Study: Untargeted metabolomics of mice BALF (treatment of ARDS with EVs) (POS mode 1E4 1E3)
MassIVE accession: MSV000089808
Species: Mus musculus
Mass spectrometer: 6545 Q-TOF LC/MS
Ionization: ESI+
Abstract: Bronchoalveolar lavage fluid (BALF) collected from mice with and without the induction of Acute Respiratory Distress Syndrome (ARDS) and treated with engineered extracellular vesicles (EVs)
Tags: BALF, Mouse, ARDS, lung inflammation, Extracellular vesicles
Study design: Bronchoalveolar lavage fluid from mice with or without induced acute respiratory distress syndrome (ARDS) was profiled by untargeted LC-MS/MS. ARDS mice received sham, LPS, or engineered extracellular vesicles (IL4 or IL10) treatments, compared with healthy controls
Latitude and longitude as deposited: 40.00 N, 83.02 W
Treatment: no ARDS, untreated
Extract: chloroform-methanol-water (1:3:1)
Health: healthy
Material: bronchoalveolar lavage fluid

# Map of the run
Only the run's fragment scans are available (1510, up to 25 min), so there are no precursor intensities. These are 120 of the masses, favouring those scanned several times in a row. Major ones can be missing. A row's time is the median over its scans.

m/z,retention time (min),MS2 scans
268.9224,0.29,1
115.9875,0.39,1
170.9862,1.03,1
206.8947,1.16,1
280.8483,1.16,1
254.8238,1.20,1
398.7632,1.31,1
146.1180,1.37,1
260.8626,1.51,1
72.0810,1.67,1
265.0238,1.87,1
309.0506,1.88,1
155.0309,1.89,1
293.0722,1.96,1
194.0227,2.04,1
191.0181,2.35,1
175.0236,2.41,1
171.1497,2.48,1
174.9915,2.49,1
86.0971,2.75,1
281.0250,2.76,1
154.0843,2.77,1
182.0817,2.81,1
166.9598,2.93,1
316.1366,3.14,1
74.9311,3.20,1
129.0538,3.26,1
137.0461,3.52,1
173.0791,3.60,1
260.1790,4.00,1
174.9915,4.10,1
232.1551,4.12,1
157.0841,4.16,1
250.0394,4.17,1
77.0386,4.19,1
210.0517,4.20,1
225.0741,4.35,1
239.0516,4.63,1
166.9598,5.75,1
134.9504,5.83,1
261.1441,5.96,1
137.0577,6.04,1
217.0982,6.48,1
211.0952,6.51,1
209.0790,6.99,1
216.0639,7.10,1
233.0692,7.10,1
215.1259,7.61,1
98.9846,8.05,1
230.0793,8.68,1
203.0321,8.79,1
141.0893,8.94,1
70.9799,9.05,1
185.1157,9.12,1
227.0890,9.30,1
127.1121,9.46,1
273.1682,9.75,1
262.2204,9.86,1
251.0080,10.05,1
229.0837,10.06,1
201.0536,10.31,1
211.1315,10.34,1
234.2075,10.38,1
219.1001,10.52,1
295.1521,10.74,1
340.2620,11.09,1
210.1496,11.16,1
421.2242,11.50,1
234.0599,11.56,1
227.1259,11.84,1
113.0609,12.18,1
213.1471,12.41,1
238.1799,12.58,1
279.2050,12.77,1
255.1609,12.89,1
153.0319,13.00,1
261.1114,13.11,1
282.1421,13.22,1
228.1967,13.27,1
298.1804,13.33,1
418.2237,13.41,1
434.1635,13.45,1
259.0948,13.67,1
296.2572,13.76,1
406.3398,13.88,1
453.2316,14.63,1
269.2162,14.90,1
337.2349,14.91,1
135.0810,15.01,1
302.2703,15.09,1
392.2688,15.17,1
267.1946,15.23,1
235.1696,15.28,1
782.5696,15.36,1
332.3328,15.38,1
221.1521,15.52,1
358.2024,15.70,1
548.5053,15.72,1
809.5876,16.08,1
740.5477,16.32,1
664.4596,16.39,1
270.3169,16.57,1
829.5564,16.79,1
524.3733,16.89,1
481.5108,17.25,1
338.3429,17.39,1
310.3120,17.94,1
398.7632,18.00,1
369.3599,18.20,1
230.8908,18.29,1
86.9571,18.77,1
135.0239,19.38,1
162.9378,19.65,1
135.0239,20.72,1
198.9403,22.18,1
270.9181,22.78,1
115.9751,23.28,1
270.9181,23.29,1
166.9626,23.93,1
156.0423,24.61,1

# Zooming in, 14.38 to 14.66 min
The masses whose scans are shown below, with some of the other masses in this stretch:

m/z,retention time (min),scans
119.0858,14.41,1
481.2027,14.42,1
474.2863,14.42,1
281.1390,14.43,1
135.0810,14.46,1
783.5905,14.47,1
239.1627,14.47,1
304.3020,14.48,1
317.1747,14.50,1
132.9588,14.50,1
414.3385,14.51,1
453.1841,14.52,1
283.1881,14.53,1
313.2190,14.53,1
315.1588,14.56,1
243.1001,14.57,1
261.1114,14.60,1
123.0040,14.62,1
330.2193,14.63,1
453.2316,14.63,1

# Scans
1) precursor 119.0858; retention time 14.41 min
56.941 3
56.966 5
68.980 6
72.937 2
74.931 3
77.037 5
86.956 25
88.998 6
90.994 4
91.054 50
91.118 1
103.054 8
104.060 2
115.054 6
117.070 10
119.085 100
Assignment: The ion is C9H11+.

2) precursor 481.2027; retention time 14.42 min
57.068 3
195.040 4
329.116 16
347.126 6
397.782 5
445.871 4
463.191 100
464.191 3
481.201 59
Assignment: Losses from the precursor: H2O to 463.191. Candidate ion formulas, none certain: C23H33N2O7S+ 0.34. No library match.

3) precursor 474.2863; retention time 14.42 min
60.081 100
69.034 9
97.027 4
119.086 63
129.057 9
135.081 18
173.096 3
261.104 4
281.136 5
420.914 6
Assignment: No formula scored well. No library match.

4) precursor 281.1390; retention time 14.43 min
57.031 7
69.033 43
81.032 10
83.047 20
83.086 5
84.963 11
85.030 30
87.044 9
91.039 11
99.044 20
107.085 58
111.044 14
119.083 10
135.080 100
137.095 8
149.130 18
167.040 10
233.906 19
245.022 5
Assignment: The ion is C15H21O5+.
Fragment ions:
  69.033 C4H5O+
  83.086 C6H11+
  87.044 C4H7O2+
  91.039 C3H7O3+
  99.044 C5H7O2+
  107.085 C8H11+
  111.044 C6H7O2+
  135.080 C9H11O+
  137.095 C9H13O+
Structure candidates for C15H22O6 [M+H-H2O]+, most likely first:
  Cc1ccc(C2OC(CO)C(O)C(C(O)CO)O2)cc1C: 27%
  Cc1ccc(C2OCC(O)C(C(O)C(O)CO)O2)cc1C: 9%
  Cc1ccc(C2OCC(O)C(C(O)C(O)CO)O2)c(C)c1: 7%
  not listed: 57%

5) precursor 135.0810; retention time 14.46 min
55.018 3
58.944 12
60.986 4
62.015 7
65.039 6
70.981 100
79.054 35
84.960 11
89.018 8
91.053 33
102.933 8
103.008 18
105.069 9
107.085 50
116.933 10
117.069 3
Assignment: C9H11O+; most likely C9H10O as [M+H]+. No structure assigned. Some main peaks are unassigned, so the spectrum may be mixed.

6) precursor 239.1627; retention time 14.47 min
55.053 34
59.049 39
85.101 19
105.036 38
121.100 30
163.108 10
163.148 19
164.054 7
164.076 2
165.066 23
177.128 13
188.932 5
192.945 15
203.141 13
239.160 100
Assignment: Losses from the precursor: 2 H2O to 203.141. No formula scored well. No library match.

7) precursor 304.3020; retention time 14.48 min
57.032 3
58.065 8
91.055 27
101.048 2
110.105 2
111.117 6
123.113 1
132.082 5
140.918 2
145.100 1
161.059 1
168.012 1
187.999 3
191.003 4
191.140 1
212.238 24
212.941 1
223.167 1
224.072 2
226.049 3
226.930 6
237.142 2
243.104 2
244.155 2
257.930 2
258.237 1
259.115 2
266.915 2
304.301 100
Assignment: The ion is C21H38N+. Class: Benzene and substituted derivatives.
Fragment ions:
  58.065 C3H8N+
  91.055 C7H7+
  111.117 C8H15+
  212.238 C14H30N+
  304.301 precursor

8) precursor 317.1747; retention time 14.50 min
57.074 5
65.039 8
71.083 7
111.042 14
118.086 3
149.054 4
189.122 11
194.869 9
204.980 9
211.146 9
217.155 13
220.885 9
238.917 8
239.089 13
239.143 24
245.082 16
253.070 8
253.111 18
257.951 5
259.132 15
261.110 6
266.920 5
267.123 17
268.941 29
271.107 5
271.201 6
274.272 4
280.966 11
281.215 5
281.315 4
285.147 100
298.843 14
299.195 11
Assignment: Losses from the precursor: CH4O to 285.147. No formula scored well. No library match.

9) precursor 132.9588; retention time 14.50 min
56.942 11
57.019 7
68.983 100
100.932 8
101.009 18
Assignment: Likely inorganic or metal-containing ion.

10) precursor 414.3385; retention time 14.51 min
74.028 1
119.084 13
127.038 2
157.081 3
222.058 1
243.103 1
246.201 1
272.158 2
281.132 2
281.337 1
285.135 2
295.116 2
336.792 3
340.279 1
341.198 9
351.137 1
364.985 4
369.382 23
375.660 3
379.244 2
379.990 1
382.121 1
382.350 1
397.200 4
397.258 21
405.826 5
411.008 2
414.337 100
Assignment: Best ion formula, uncertain: C27H44NO2+.

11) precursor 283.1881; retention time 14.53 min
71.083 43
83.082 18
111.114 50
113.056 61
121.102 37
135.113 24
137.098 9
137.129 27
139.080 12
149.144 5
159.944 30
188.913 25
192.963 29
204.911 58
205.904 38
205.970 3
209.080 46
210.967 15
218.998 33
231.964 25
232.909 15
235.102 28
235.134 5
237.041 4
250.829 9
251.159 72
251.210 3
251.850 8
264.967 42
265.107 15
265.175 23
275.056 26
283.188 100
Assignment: Best ion formula, uncertain: C11H27N2O6+. The call may need more than this one scan. Some main peaks are unassigned, so the spectrum may be mixed.

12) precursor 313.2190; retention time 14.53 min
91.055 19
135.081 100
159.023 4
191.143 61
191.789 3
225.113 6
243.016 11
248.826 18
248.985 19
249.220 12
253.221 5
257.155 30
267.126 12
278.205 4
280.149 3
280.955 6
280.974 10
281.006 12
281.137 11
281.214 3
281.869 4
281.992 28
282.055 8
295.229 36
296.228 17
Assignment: Losses from the precursor: C4H8 to 257.155. No formula scored well. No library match.

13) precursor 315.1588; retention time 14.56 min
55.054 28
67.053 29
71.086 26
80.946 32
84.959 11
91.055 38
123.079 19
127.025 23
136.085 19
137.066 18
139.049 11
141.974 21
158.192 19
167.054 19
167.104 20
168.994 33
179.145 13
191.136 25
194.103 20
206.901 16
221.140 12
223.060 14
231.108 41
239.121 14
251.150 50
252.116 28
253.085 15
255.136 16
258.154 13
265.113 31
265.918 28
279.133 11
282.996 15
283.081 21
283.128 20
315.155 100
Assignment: Losses from the precursor: C2H4O2 to 255.136. No formula scored well. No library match.

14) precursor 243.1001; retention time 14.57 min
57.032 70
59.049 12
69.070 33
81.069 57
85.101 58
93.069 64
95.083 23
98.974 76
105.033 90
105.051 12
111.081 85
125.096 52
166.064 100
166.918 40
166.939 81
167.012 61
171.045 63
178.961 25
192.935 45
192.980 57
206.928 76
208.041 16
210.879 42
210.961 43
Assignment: No formula scored well. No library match.

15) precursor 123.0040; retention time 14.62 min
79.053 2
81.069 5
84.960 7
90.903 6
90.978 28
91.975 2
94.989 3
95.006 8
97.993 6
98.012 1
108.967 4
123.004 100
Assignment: Likely inorganic or metal-containing ion.

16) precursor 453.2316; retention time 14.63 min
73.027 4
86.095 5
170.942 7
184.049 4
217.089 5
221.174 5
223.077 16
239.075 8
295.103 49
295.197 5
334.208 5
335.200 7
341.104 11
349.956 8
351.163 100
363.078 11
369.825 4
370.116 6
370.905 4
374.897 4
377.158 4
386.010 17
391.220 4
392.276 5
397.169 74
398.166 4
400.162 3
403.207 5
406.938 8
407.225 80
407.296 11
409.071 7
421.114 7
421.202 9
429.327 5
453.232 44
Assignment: Losses from the precursor: CH2O2 to 407.225. Candidate ion formulas, none certain: C27H34ClN2O2+ 0.25; C26H34N2O3P+ 0.14. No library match.

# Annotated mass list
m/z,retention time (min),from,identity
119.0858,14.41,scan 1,probably C9H11+
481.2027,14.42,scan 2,unknown
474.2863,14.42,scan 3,unknown
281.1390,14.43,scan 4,C15H21O5+
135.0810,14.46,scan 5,probably C9H10O [M+H]+ (the spectrum may be mixed)
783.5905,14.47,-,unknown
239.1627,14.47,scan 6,unknown
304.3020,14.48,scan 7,C21H38N+
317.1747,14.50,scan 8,unknown
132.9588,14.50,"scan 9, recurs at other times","probably an inorganic or metal-containing ion (perhaps background, or a peak's tail)"
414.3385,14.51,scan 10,tentatively C27H44NO2+
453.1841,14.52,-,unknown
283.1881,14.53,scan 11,tentatively C11H27N2O6+ (the spectrum may be mixed)
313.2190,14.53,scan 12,unknown
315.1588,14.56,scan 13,unknown
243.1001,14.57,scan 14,unknown
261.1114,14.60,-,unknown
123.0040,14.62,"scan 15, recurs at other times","probably an inorganic or metal-containing ion (perhaps background, or a peak's tail)"
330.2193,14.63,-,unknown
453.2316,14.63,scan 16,unknown